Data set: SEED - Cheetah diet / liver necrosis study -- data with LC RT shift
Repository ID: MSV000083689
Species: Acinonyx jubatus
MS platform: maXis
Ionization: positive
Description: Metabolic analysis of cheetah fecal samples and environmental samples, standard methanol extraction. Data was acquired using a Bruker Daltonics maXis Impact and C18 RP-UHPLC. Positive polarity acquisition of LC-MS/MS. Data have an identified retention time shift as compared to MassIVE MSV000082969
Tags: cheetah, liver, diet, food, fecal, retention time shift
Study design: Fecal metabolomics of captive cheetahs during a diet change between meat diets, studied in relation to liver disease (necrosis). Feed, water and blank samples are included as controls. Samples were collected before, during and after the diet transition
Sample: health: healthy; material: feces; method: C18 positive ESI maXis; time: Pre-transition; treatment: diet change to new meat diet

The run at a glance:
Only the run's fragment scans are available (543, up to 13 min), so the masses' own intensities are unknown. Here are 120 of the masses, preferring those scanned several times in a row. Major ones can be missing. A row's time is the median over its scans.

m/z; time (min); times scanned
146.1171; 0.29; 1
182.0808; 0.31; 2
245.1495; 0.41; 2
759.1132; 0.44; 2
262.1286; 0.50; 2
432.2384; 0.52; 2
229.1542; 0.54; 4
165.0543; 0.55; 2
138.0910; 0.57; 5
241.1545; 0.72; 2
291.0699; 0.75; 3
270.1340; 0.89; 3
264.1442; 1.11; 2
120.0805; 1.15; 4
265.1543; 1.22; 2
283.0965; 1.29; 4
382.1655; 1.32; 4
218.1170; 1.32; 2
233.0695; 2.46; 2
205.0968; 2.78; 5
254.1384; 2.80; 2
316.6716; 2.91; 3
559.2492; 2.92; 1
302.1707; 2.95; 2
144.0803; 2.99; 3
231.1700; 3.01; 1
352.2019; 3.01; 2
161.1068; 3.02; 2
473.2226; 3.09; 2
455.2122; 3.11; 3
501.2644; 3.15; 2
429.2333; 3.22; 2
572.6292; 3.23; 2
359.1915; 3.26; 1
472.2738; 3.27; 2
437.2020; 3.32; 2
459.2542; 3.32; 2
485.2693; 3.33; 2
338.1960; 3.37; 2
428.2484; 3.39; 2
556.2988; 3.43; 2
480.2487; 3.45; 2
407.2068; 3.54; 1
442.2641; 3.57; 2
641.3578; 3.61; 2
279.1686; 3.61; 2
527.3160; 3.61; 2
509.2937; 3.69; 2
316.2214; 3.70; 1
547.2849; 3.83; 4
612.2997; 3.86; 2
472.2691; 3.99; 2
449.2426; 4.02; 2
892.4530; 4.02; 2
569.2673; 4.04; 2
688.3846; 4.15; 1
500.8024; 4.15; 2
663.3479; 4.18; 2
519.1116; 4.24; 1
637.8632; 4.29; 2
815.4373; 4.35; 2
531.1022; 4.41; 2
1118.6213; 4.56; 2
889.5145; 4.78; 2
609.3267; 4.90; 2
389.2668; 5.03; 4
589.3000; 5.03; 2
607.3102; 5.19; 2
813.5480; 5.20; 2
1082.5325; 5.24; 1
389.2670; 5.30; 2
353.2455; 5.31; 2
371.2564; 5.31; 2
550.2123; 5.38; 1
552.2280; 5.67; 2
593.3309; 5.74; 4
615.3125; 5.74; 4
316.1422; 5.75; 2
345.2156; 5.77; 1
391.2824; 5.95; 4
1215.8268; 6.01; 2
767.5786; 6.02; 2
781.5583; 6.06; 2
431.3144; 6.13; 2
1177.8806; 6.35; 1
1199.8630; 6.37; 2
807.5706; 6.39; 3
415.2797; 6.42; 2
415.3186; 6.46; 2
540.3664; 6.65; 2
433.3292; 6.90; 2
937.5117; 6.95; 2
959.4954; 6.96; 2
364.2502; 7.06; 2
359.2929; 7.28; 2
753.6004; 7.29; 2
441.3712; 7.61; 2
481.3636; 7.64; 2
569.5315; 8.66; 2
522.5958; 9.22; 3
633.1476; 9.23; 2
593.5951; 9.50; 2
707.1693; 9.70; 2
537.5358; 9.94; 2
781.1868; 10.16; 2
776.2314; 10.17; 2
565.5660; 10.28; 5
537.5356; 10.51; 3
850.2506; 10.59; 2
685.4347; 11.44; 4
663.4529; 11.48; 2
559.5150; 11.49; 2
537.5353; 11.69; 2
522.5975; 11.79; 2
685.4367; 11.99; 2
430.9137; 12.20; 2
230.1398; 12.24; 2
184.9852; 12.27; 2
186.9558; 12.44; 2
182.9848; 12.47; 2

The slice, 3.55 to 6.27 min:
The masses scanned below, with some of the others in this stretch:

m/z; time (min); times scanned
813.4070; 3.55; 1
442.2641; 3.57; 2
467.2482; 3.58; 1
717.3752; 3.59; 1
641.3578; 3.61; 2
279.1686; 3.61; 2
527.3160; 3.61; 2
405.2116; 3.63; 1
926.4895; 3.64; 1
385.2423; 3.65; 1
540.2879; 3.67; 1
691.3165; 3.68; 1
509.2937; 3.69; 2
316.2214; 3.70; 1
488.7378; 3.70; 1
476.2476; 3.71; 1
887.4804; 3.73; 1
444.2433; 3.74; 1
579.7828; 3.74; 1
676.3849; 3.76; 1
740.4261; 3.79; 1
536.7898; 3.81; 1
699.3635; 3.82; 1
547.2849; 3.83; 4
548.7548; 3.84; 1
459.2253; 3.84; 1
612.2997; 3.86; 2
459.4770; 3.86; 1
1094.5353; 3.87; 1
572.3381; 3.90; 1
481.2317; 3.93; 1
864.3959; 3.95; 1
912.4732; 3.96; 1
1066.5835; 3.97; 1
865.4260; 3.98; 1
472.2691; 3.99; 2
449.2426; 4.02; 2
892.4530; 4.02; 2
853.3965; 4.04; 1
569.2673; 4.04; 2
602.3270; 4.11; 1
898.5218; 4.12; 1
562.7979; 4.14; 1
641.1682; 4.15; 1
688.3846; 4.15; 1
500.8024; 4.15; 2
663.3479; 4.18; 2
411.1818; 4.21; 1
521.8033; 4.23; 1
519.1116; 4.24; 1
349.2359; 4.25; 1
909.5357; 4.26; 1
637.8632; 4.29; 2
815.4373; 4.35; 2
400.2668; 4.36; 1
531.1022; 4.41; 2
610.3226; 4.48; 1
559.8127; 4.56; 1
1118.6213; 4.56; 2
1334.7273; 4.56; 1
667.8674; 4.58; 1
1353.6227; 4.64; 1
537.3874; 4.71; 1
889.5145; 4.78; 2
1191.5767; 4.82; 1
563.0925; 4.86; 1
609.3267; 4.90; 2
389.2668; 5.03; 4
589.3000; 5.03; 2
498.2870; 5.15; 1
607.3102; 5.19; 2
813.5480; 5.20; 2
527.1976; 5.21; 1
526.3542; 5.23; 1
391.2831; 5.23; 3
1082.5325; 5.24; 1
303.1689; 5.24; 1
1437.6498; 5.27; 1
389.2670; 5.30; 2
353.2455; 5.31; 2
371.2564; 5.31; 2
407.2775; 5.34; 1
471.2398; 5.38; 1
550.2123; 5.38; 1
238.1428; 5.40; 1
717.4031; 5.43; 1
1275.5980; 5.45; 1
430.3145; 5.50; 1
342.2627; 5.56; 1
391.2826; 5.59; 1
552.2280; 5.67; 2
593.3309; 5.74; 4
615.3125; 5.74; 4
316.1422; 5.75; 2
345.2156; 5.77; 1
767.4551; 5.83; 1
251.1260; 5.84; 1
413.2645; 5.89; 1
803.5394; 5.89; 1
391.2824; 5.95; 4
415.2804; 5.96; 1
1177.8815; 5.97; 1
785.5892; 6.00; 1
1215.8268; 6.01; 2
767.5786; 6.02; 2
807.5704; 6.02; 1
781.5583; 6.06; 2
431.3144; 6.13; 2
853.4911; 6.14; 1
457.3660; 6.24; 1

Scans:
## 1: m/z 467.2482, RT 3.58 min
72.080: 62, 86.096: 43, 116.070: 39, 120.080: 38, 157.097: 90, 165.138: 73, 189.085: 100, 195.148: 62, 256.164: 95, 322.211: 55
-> C22H35N4O7+; most likely C22H34N4O7 as [M+H]+. No structure assigned. This scan alone may not settle the call.
Structure candidates for C22H34N4O7 [M+H]+, most likely first:
CC(C)CC(NC(=O)C(NC(=O)C(N)Cc1ccccc1)C(C)O)C(=O)NC(CO)C(=O)O (in silico) 8%
CCC(C)C(NC(=O)C(NC(=O)C(N)Cc1ccccc1)C(C)O)C(=O)NC(CO)C(=O)O (in silico) 3%
none of these 89%
Peak formulas, by exact mass:
72.080 C4H10N+
86.096 C5H12N+
116.070 C5H10NO2+
120.080 C8H10N+
157.097 C7H13N2O2+
165.138 C10H17N2+
189.085 C7H13N2O4+
195.148 C11H19N2O+
256.164 C12H22N3O3+
322.211 C17H28N3O3+ (C5H7NO4 lost)

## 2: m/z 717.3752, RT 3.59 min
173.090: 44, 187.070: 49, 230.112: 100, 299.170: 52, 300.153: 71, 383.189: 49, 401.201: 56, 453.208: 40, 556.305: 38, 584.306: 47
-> C30H53N8O12+; most likely C30H52N8O12 as [M+H]+. No structure assigned. This scan alone may not settle the call.
Peak formulas, by exact mass:
173.090 C7H13N2O3+
187.070 C7H11N2O4+
230.112 C9H16N3O4+
299.170 C13H23N4O4+
300.153 C13H22N3O5+
401.201 C17H29N4O7+
453.208 C23H33O9+

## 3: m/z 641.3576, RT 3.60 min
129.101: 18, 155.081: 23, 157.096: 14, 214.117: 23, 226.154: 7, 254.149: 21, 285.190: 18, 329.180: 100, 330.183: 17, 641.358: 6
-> Tentatively CC(C)C(NC(=O)CN)C(=O)NCC(=O)NC(C(=O)N1CCCC1C(=O)NCC(=O)NC(C(=O)NCC(=O)O)C(C)C)C(C)C or a related isomer (C28H48N8O9, [M+H]+). Likely class: Polypeptides.
Peak formulas, by exact mass:
129.101 C6H13N2O+
155.081 C7H11N2O2+
157.096 C7H13N2O2+
214.117 C9H16N3O3+
226.154 C11H20N3O2+
254.149 C12H20N3O3+
285.190 C13H25N4O3+
641.358 C28H49N8O9+ (precursor)

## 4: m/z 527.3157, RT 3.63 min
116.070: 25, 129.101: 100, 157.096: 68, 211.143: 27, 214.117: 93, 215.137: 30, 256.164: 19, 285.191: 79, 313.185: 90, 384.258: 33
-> C24H43N6O7+; most likely C24H42N6O7 as [M+H]+. No structure assigned.
Structure candidates for C24H42N6O7 [M+H]+, most likely first:
CC(C)C(NC(=O)CN)C(=O)NCC(=O)NC(C(=O)NC(C(=O)N1CCCC1C(=O)O)C(C)C)C(C)C (in silico) 15%
none of these 85%
Peak formulas, by exact mass:
116.070 C5H10NO2+
129.101 C6H13N2O+
157.096 C7H13N2O2+
211.143 C11H19N2O2+
214.117 C9H16N3O3+
215.137 C10H19N2O3+
256.164 C12H22N3O3+
285.191 C13H25N4O3+
313.185 C14H25N4O4+
384.258 C18H34N5O4+ (C6H9NO3 lost)

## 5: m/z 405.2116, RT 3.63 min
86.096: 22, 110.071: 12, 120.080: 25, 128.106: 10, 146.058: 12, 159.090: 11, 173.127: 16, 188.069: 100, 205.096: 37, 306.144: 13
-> Tentatively CC(C)C(N)C(=O)NC(C(=O)NC(Cc1c[nH]c2ccccc12)C(=O)O)C(C)O or a related isomer (C20H28N4O5, [M+H]+). Likely class: Polypeptides.
Peak formulas, by exact mass:
86.096 C5H12N+
110.071 C5H8N3+
120.080 C8H10N+
128.106 C7H14NO+
146.058 C7H6N4+•
159.090 C10H11N2+
173.127 C8H17N2O2+
188.069 C11H10NO2+
205.096 C11H13N2O2+

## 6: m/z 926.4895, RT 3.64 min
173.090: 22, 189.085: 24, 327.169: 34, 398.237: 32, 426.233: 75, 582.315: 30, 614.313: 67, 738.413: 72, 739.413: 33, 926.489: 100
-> Unknown.

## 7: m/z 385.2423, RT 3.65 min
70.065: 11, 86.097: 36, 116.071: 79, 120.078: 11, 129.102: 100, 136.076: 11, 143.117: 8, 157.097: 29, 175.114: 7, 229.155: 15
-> Tentative composition C18H33N4O5+.
Peak formulas, by exact mass:
70.065 C4H8N+
86.097 C5H12N+
116.071 C5H10NO2+
129.102 C6H13N2O+
136.076 C8H10NO+
143.117 C7H15N2O+
157.097 C7H13N2O2+

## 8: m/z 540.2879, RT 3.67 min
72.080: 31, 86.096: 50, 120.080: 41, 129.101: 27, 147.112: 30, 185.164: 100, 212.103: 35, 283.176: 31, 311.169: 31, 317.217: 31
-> Fragments with one fitting formula: 147.112 C6H15N2O2+, 129.101 C6H13N2O+, 120.080 C8H10N+, 86.096 C5H12N+, 72.080 C4H10N+. Often a marker: 120.080 (phenylalanine immonium), 86.096 (leucine or isoleucine immonium); isomers are possible.

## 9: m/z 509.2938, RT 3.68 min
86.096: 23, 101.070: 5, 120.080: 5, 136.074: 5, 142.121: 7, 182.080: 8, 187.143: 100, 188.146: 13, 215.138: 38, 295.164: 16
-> C25H41N4O7+; most likely C25H40N4O7 as [M+H]+. No structure assigned.
Structure candidates for C25H40N4O7 [M+H]+, most likely first:
CCC(C)C(NC(=O)C(N)C(C)O)C(=O)NC(CC(C)C)C(=O)NC(Cc1ccc(O)cc1)C(=O)O (in silico) 7%
CC(C)CC(NC(=O)C(CC(C)C)NC(=O)C(N)C(C)O)C(=O)NC(Cc1ccc(O)cc1)C(=O)O (in silico) 4%
none of these 89%
Peak formulas, by exact mass:
86.096 C5H12N+
101.070 C4H9N2O+
120.080 C8H10N+
136.074 C8H10NO+
142.121 C8H16NO+
182.080 C9H12NO3+
187.143 C9H19N2O2+
215.138 C10H19N2O3+
295.164 C15H23N2O4+

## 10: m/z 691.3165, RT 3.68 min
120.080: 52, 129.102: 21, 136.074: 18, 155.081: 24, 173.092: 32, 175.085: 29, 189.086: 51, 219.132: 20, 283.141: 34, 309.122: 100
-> Tentative composition C33H47N4O12+. This scan alone may not settle the call.
Peak formulas, by exact mass:
120.080 C8H10N+
129.102 C6H13N2O+
136.074 C8H10NO+
155.081 C7H11N2O2+
175.085 C10H11N2O+
189.086 C7H13N2O4+
219.132 C9H19N2O4+
283.141 C14H21NO5+•
309.122 C18H17N2O3+

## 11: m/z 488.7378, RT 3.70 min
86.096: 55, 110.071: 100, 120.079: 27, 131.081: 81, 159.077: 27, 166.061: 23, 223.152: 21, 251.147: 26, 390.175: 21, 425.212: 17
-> Fragments with one fitting formula: 131.081 C5H11N2O2+, 110.071 C5H8N3+, 86.096 C5H12N+. Often a marker: 110.071 (histidine immonium), 86.096 (leucine or isoleucine immonium); isomers are possible.

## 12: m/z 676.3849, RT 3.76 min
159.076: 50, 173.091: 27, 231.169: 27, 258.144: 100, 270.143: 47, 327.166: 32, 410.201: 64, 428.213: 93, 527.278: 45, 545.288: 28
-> Tentative composition C29H54N7O11+.
Peak formulas, by exact mass:
159.076 C6H11N2O3+
173.091 C7H13N2O3+
231.169 C11H23N2O3+
270.143 C12H20N3O4+
327.166 C16H25NO6+•
410.201 C18H28N5O6+
527.278 C23H39N6O8+ (C6H15NO3 lost)
545.288 C23H41N6O9+ (C6H13NO2 lost)

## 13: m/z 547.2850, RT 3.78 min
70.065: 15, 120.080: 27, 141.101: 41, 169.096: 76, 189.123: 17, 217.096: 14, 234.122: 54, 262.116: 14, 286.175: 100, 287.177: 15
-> C26H39N6O7+; most likely C26H38N6O7 as [M+H]+. No structure assigned. Likely class: Polypeptides.
Structure candidates for C26H38N6O7 [M+H]+, most likely first:
CC(NC(=O)C1CCCN1C(=O)C(Cc1ccccc1)NC(=O)C(N)CC(N)=O)C(=O)NC(C(=O)O)C(C)C (in silico) 23%
none of these 77%
Peak formulas, by exact mass:
70.065 C4H8N+
120.080 C8H10N+
141.101 C7H13N2O+
169.096 C8H13N2O2+
189.123 C8H17N2O3+
217.096 C12H13N2O2+
234.122 C12H16N3O2+
262.116 C13H16N3O3+
286.175 C13H24N3O4+

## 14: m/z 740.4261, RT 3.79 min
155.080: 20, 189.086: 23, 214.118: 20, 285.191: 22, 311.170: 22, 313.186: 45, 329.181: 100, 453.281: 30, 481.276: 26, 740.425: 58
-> Unassigned.

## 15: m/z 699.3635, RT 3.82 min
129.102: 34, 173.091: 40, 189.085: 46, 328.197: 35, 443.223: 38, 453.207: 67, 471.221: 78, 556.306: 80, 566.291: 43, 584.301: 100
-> Fragments with one fitting formula: 173.091 C7H13N2O3+, 129.102 C6H13N2O+.

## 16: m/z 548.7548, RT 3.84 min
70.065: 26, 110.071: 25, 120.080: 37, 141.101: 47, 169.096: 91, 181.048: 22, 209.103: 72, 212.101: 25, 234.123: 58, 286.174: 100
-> Fragments with one fitting formula: 169.096 C8H13N2O2+, 141.101 C7H13N2O+, 120.080 C8H10N+, 110.071 C5H8N3+, 70.065 C4H8N+. Often a marker: 120.080 (phenylalanine immonium), 110.071 (histidine immonium), 70.065 (proline immonium); isomers are possible.

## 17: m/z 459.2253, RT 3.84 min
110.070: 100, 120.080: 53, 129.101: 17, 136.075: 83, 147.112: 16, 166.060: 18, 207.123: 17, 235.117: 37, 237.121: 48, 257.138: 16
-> Fragments with one fitting formula: 147.112 C6H15N2O2+, 136.075 C8H10NO+, 129.101 C6H13N2O+, 120.080 C8H10N+, 110.070 C5H8N3+. Often a marker: 136.075 (tyrosine immonium), 120.080 (phenylalanine immonium), 110.070 (histidine immonium); isomers are possible. Formula candidates: C20H35N4O6S+ 0.13.

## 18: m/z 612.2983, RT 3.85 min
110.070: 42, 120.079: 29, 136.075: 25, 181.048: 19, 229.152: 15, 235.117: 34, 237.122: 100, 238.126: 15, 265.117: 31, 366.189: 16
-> Fragments with one fitting formula: 136.075 C8H10NO+, 120.079 C8H10N+. Often a marker: 136.075 (tyrosine immonium), 120.079 (phenylalanine immonium); isomers are possible.

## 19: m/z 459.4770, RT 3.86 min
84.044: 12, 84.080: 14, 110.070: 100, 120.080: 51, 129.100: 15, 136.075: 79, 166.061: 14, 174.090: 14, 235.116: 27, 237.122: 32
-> Fragments with one fitting formula: 136.075 C8H10NO+, 120.080 C8H10N+, 110.070 C5H8N3+, 84.080 C5H10N+, 84.044 C4H6NO+. Often a marker: 136.075 (tyrosine immonium), 120.080 (phenylalanine immonium), 110.070 (histidine immonium); isomers are possible.

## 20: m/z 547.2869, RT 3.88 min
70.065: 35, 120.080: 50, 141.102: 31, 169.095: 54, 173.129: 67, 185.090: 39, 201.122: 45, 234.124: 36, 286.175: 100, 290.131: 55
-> C26H39N6O7+; most likely C26H38N6O7 as [M+H]+. No structure assigned.
Structure candidates for C26H38N6O7 [M+H]+, most likely first:
CC(NC(=O)C1CCCN1C(=O)C(Cc1ccccc1)NC(=O)C(N)CC(N)=O)C(=O)NC(C(=O)O)C(C)C (in silico) 17%
CC(C)CC(NC(=O)CNC(=O)C1CCCN1C(=O)C(Cc1ccccc1)NC(=O)C(N)CC(N)=O)C(=O)O (in silico) 3%
none of these 80%
Peak formulas, by exact mass:
70.065 C4H8N+
120.080 C8H10N+
169.095 C8H13N2O2+
185.090 C8H13N2O3+
201.122 C9H17N2O3+
234.124 C14H18O3+•
286.175 C13H24N3O4+
290.131 C9H18N6O5+•

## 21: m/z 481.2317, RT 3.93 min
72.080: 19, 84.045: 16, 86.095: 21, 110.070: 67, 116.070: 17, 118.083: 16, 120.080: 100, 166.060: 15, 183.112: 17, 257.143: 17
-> Fragments with one fitting formula: 166.060 C7H8N3O2+, 120.080 C8H10N+, 116.070 C5H10NO2+, 110.070 C5H8N3+, 72.080 C4H10N+. Often a marker: 120.080 (phenylalanine immonium), 110.070 (histidine immonium); isomers are possible.

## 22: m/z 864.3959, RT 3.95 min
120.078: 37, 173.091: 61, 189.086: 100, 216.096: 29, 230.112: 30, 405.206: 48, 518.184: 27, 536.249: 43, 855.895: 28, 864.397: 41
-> Fragments with one fitting formula: 173.091 C7H13N2O3+.

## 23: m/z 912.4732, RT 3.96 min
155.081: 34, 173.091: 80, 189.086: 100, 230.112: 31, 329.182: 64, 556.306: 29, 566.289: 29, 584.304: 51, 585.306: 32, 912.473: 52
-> Fragments with one fitting formula: 173.091 C7H13N2O3+, 155.081 C7H11N2O2+.

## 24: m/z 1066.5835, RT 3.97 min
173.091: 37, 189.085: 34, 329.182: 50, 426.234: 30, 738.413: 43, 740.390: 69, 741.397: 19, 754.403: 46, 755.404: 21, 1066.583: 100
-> Fragments with one fitting formula: 173.091 C7H13N2O3+.

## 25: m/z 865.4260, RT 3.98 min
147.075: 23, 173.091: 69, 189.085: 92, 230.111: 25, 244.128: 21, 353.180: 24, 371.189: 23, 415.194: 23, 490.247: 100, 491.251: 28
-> Fragments with one fitting formula: 173.091 C7H13N2O3+.

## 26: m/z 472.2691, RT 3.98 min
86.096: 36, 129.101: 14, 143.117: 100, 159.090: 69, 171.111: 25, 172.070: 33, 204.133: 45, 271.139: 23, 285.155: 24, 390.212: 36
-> Fragments with one fitting formula: 172.070 C6H10N3O3+, 171.111 C8H15N2O2+, 159.090 C10H11N2+, 143.117 C7H15N2O+, 129.101 C6H13N2O+, 86.096 C5H12N+. Often a marker: 159.090 (tryptophan immonium), 86.096 (leucine or isoleucine immonium); isomers are possible.

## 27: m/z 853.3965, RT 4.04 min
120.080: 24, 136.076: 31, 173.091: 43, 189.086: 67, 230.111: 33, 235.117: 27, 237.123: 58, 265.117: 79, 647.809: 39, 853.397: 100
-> Fragments with one fitting formula: 173.091 C7H13N2O3+, 120.080 C8H10N+. Often a marker: 120.080 (phenylalanine immonium); isomers are possible.

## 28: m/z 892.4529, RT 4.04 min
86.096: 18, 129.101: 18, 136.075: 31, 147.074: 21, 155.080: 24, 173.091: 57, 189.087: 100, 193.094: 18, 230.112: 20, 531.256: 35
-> Tentatively CC(C)C(N)C(=O)NC(C(=O)NC(Cc1ccc(O)cc1)C(=O)N1CCCC1C(=O)NC(Cc1c[nH]c2ccccc12)C(=O)NC(C(=O)NC(CCC(N)=O)C(=O)O)C(C)O)C(C)C or a related isomer (C44H61N9O11, [M+H]+).
Peak formulas, by exact mass:
86.096 C5H12N+
129.101 C6H13N2O+
136.075 C8H10NO+
155.080 C7H11N2O2+
173.091 C7H13N2O3+
230.112 C9H16N3O4+

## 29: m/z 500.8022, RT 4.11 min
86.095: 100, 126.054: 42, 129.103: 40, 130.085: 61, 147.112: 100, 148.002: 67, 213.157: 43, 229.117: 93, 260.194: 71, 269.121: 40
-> Fragments with one fitting formula: 147.112 C6H15N2O2+, 130.085 C6H12NO2+.

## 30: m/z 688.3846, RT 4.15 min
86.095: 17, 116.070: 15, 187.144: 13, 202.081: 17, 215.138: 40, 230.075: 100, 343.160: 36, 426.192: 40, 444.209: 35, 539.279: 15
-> C30H54N7O11+; most likely C30H53N7O11 as [M+H]+. No structure assigned. This scan alone may not settle the call.
Peak formulas, by exact mass:
86.095 C5H12N+
116.070 C5H10NO2+
187.144 C9H19N2O2+
215.138 C10H19N2O3+
230.075 C8H12N3O5+
343.160 C14H23N4O6+
426.192 C13H28N7O9+
444.209 C20H32N2O9+•
539.279 C24H39N6O8+ (C6H15NO3 lost)

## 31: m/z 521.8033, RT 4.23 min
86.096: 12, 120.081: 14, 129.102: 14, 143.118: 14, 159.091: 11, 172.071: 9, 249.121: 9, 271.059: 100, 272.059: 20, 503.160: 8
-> Fragments with one fitting formula: 172.071 C6H10N3O3+, 159.091 C10H11N2+, 129.102 C6H13N2O+, 86.096 C5H12N+.

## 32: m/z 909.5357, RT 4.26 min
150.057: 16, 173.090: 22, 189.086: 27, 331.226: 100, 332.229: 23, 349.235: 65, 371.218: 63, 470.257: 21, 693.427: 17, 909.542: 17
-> Not annotated.

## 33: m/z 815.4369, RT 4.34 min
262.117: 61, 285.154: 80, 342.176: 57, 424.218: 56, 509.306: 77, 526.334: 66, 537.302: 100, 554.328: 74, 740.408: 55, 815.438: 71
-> C38H59N10O10+; most likely C38H58N10O10 as [M+H]+. No structure assigned. Likely class: Polypeptides.
Peak formulas, by exact mass:
262.117 C13H16N3O3+
815.438 C38H59N10O10+ (precursor)

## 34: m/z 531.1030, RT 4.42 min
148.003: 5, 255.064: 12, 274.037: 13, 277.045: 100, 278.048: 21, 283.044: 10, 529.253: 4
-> Ion formula C30H20NaO8+; adduct and structure open.
Peak formulas, by exact mass:
255.064 C15H11O4+
277.045 C15H10NaO4+
283.044 C12H11O8+

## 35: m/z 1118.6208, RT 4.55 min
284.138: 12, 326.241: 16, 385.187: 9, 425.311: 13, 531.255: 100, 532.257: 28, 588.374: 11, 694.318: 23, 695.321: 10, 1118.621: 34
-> Tentative composition C56H84N11O13+. Much of the strong signal is not assigned to this ion.

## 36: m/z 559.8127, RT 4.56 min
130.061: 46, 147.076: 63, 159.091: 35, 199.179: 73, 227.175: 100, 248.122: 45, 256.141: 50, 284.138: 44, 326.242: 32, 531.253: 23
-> Fragments with one fitting formula: 159.091 C10H11N2+, 147.076 C5H11N2O3+. Often a marker: 159.091 (tryptophan immonium); isomers are possible.

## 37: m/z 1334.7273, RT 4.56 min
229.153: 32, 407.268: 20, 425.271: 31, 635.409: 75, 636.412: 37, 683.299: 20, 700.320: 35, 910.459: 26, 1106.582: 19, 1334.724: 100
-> Unassigned.

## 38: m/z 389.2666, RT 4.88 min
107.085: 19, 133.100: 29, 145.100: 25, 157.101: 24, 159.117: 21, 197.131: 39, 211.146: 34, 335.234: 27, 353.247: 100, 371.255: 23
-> Ion formula C24H37O4+; adduct and structure open.
Peak formulas, by exact mass:
107.085 C8H11+
133.100 C10H13+
145.100 C11H13+
157.101 C12H13+
197.131 C15H17+ (C9H20O4 lost)
211.146 C16H19+ (C8H18O4 lost)
335.234 C24H31O+ (3 H2O lost)
353.247 C24H33O2+ (2 H2O lost)
371.255 C24H35O3+ (H2O lost)

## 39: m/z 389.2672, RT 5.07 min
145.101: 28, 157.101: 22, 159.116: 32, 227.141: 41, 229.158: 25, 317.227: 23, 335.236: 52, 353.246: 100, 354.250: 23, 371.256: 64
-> Ion formula C24H37O4+; adduct and structure open. Likely class: Steroids and steroid derivatives.
Peak formulas, by exact mass:
145.101 C11H13+
157.101 C12H13+
159.116 C12H15+
227.141 C16H19O+ (C8H18O3 lost)
229.158 C16H21O+ (C8H16O3 lost)
335.236 C24H31O+ (3 H2O lost)
353.246 C24H33O2+ (2 H2O lost)
371.256 C24H35O3+ (H2O lost)

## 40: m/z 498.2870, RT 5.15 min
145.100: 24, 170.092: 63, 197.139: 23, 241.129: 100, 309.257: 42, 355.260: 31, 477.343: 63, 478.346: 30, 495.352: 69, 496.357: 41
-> Tentative composition C26H44NO6S+.

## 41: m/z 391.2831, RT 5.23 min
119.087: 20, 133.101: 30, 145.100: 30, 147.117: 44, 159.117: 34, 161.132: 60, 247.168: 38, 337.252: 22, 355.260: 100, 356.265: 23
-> C24H39O4+; most likely C24H38O4 as [M+H]+. No structure assigned.
Structure candidates, most likely first:
CC(CCC(=O)O)C1CCC2C3CC(=O)C4CC(O)CCC4(C)C3CCC12C as [M+H]+ 16%
3beta,7beta-Dihydroxychol-5-en-24-oic Acid, CC(CCC(=O)O)C1CCC2C3C(O)C=C4CC(O)CCC4(C)C3CCC12C as [M+H]+ 6%
Muricholic acid, CC(CCC(=O)O)C1CCC2C3C(O)C(O)C4CC(O)CCC4(C)C3CCC12C as [M+H-H2O]+ 4%
12alpha-hydroxy-3-oxo-5beta-cholan-24-oate, CC(CCC(=O)O)C1CCC2C3CCC4CC(=O)CCC4(C)C3CC(O)C12C as [M+H]+ 4%
none of these 70%
Peak formulas, by exact mass:
133.101 C10H13+
145.100 C11H13+
161.132 C12H17+
247.168 C16H23O2+ (C8H16O2 lost)
355.260 C24H35O2+ (2 H2O lost)

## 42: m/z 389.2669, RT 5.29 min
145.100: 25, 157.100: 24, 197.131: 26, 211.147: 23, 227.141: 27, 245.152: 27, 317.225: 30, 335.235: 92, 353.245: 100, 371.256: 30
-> Ion formula C24H37O4+; adduct and structure open. Likely class: Steroids and steroid derivatives.
Peak formulas, by exact mass:
145.100 C11H13+
157.100 C12H13+
197.131 C15H17+ (C9H20O4 lost)
211.147 C16H19+ (C8H18O4 lost)
227.141 C16H19O+ (C8H18O3 lost)
245.152 C16H21O2+ (C8H16O2 lost)
317.225 C24H29+
335.235 C24H31O+ (3 H2O lost)
353.245 C24H33O2+ (2 H2O lost)
371.256 C24H35O3+ (H2O lost)

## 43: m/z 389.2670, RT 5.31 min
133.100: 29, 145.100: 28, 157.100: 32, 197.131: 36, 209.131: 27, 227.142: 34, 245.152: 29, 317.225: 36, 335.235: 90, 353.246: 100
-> Ion formula C24H37O4+; adduct and structure open. Likely class: Steroids and steroid derivatives.
Peak formulas, by exact mass:
133.100 C10H13+
145.100 C11H13+
157.100 C12H13+
197.131 C15H17+ (C9H20O4 lost)
209.131 C16H17+
227.142 C16H19O+ (C8H18O3 lost)
245.152 C16H21O2+ (C8H16O2 lost)
317.225 C24H29+
335.235 C24H31O+ (3 H2O lost)
353.246 C24H33O2+ (2 H2O lost)

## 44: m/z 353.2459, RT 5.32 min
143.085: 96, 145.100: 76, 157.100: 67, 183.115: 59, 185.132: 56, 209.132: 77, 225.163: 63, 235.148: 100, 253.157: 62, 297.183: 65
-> Ion formula C24H33O2+; adduct and structure open. Possibly formed in the source.
Peak formulas, by exact mass:
143.085 C11H11+
145.100 C11H13+
157.100 C12H13+ (C12H20O2 lost)
183.115 C14H15+ (C10H18O2 lost)
185.132 C14H17+ (C10H16O2 lost)
209.132 C16H17+ (C8H16O2 lost)
225.163 C17H21+ (C7H12O2 lost)
235.148 C18H19+ (C6H14O2 lost)
253.157 C18H21O+ (C6H12O lost)
297.183 C20H25O2+ (C4H8 lost)

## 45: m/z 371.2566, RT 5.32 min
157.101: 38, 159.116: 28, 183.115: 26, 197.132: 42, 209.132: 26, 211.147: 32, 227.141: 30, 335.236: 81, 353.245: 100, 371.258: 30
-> Ion formula C24H35O3+; adduct and structure open. Likely class: Steroids and steroid derivatives. Possibly formed in the source.
Peak formulas, by exact mass:
157.101 C12H13+
159.116 C12H15+
183.115 C14H15+ (C10H20O3 lost)
197.132 C15H17+ (C9H18O3 lost)
209.132 C16H17+ (C8H18O3 lost)
211.147 C16H19+ (C8H16O3 lost)
227.141 C16H19O+ (C8H16O2 lost)
335.236 C24H31O+ (2 H2O lost)
353.245 C24H33O2+ (H2O lost)
371.258 C24H35O3+ (precursor)

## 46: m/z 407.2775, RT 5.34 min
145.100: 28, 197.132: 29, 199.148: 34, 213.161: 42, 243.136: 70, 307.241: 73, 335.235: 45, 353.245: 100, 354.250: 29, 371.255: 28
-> [M+H]+, C24H38O5, OC1CCC2(C)C(C1)CC(O)C1C2CC(=O)C2(C)C(C(C)CCC(=O)O)CCC12, 3-alpha-7-beta-12-keto [level 2]. Compound class: Lipids and lipid-like molecules / Steroids and steroid derivatives.
Peak formulas, by exact mass:
145.100 C11H13+
197.132 C15H17+
199.148 C15H19+
307.241 C23H31+
335.235 C24H31O+
353.245 C24H33O2+ (3 H2O lost)
371.255 C24H35O3+ (2 H2O lost)

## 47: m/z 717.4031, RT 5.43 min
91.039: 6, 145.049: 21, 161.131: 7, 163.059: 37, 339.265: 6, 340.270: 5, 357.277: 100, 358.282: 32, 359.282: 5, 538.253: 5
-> C36H61O14+; most likely C36H60O14 as [M+H]+. No structure assigned.
Peak formulas, by exact mass:
91.039 C3H7O3+
145.049 C6H9O4+
161.131 C12H17+
163.059 C6H11O5+
339.265 C24H35O+
357.277 C24H37O2+

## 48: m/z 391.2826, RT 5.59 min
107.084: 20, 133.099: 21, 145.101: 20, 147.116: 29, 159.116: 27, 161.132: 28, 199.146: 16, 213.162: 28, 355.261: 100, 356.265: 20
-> [M+H-H2O]+, C24H40O5, CC(CCC(=O)O)C1CCC2C3C(O)CC4CC(O)CCC4(C)C3CC(O)C12C, cholic acid [level 2] Ambiguous: Cygnocholic acid (CC(CCC(=O)O)C1CC(O)C2C3C(O)CC4CC(O)CCC4(C)C3CCC12C) fits too.
Peak formulas, by exact mass:
107.084 C8H11+
145.101 C11H13+
147.116 C11H15+
159.116 C12H15+
161.132 C12H17+
213.162 C16H21+ (C8H18O4 lost)
355.261 C24H35O2+ (2 H2O lost)

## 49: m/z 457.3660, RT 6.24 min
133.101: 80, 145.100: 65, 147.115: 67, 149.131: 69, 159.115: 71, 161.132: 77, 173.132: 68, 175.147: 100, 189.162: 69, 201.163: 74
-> C30H49O3+; most likely C30H48O3 as [M+H]+. No structure assigned.
Peak formulas, by exact mass:
133.101 C10H13+
145.100 C11H13+
149.131 C11H17+
159.115 C12H15+
161.132 C12H17+
173.132 C13H17+
175.147 C13H19+
189.162 C14H21+
201.163 C15H21+

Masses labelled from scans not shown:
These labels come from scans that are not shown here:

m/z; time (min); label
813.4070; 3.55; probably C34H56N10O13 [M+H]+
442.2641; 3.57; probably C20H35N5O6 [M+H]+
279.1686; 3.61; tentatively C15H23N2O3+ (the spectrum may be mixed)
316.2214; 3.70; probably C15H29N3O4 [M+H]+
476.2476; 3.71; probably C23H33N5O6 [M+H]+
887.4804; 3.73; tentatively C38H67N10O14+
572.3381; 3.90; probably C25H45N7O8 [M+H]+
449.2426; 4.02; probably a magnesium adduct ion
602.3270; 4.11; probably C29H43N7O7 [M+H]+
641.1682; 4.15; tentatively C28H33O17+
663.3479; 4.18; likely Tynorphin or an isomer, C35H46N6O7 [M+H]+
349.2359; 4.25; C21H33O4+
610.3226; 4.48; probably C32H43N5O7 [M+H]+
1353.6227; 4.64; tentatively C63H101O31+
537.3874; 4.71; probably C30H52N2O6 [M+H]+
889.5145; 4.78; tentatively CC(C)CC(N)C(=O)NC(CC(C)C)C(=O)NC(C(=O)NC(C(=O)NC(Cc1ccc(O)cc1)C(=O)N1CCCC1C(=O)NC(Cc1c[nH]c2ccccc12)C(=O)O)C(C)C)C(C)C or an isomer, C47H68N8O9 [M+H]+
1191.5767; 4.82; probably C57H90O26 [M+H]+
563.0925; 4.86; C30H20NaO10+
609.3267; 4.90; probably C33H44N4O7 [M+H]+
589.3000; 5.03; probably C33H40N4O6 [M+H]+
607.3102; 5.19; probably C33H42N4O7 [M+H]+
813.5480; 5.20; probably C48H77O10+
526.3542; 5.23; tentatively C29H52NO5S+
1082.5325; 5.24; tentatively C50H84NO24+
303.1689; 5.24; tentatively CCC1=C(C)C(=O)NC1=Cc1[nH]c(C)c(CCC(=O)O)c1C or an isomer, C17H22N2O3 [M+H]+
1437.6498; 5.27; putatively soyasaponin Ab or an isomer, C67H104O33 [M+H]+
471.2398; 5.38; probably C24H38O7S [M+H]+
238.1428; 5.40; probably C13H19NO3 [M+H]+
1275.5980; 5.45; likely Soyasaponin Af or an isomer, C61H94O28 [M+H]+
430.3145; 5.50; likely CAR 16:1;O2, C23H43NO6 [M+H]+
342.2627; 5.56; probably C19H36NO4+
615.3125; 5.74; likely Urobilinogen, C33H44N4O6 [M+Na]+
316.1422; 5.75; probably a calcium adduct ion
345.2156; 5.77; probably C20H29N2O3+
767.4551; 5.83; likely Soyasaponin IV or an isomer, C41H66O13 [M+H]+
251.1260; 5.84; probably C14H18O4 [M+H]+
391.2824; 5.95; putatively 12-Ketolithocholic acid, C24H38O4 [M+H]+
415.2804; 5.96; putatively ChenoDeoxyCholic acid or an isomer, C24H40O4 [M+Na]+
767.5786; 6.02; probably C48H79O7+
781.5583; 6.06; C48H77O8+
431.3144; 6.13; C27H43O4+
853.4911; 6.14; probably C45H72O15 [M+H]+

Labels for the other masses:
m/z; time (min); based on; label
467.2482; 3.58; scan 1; probably C22H34N4O7 [M+H]+
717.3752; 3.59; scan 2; probably C30H52N8O12 [M+H]+
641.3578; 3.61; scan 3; tentatively CC(C)C(NC(=O)CN)C(=O)NCC(=O)NC(C(=O)N1CCCC1C(=O)NCC(=O)NC(C(=O)NCC(=O)O)C(C)C)C(C)C or an isomer, C28H48N8O9 [M+H]+
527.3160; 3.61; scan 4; probably C24H42N6O7 [M+H]+
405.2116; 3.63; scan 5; tentatively CC(C)C(N)C(=O)NC(C(=O)NC(Cc1c[nH]c2ccccc12)C(=O)O)C(C)O or an isomer, C20H28N4O5 [M+H]+
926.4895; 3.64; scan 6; no label
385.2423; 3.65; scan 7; tentatively C18H33N4O5+
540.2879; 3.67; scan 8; no label
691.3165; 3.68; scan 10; tentatively C33H47N4O12+
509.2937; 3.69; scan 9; probably C25H40N4O7 [M+H]+
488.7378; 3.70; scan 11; no label
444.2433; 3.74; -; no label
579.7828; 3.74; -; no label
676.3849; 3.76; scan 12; tentatively C29H54N7O11+
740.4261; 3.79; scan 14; no label
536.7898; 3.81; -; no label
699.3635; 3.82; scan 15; no label
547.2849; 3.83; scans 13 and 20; probably C26H38N6O7 [M+H]+
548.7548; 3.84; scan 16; no label
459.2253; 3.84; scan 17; no label
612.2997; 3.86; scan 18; no label
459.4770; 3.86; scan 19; no label
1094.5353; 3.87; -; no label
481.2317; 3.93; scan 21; no label
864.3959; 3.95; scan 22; no label
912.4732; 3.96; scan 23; no label
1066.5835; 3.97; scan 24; no label
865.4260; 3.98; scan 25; no label
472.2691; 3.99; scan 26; no label
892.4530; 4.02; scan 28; tentatively CC(C)C(N)C(=O)NC(C(=O)NC(Cc1ccc(O)cc1)C(=O)N1CCCC1C(=O)NC(Cc1c[nH]c2ccccc12)C(=O)NC(C(=O)NC(CCC(N)=O)C(=O)O)C(C)O)C(C)C or an isomer, C44H61N9O11 [M+H]+
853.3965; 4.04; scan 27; no label
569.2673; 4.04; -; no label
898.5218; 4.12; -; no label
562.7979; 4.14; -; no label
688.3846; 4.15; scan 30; probably C30H53N7O11 [M+H]+
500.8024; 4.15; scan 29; no label
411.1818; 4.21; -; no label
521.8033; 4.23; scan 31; no label
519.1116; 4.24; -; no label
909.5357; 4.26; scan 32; no label
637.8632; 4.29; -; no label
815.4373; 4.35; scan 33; probably C38H58N10O10 [M+H]+
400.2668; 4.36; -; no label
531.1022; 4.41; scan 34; C30H20NaO8+
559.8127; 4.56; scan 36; no label
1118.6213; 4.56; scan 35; tentatively C56H84N11O13+ (the spectrum may be mixed)
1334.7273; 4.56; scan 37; no label
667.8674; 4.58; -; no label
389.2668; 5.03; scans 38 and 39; C24H37O4+
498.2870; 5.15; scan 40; tentatively C26H44NO6S+
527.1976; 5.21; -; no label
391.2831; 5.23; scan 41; probably C24H38O4 [M+H]+
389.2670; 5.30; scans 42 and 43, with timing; probably [M+H-H2O]+ of the molecule that gives 407.2775 (putatively 3-alpha-7-beta-12-keto)
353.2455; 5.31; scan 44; C24H33O2+
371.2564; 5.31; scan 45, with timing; probably [M+H-2H2O]+ of the molecule that gives 407.2775 (putatively 3-alpha-7-beta-12-keto)
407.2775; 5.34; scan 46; putatively 3-alpha-7-beta-12-keto, C24H38O5 [M+H]+
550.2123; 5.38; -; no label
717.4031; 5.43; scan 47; probably C36H60O14 [M+H]+
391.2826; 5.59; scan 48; putatively cholic acid or an isomer, C24H40O5 [M+H-H2O]+
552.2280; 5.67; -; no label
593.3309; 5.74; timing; probably [M+H]+ of the molecule that gives 615.3125 (likely Urobilinogen)
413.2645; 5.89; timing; probably [M+Na]+ of the molecule that gives 391.2824 (putatively 12-Ketolithocholic acid)
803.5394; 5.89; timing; probably [2M+Na]+ of the molecule that gives 391.2824 (putatively 12-Ketolithocholic acid)
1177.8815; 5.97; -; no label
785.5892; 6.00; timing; probably [2M+H]+ of the molecule that gives 415.2804 (putatively ChenoDeoxyCholic acid or an isomer)
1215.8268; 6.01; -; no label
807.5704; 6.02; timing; probably [2M+Na]+ of the molecule that gives 415.2804 (putatively ChenoDeoxyCholic acid or an isomer)
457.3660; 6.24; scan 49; probably C30H48O3 [M+H]+

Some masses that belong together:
- At 5.34 min, 3 masses probably come from one molecule, putatively 3-alpha-7-beta-12-keto (C24H38O5): 407.2775 [M+H]+, 389.2670 [M+H-H2O]+ and 371.2564 [M+H-2H2O]+.
- At 5.74 min, 2 masses probably come from one molecule, likely Urobilinogen (C33H44N4O6): 615.3125 [M+Na]+ and 593.3309 [M+H]+.
- At 5.95 min, 3 masses probably come from one molecule, putatively 12-Ketolithocholic acid (C24H38O4): 391.2824 [M+H]+, 413.2645 [M+Na]+ and 803.5394 [2M+Na]+.
- At 5.96 min, 3 masses probably come from one molecule, putatively ChenoDeoxyCholic acid or an isomer (C24H40O4): 415.2804 [M+Na]+, 785.5892 [2M+H]+ and 807.5704 [2M+Na]+.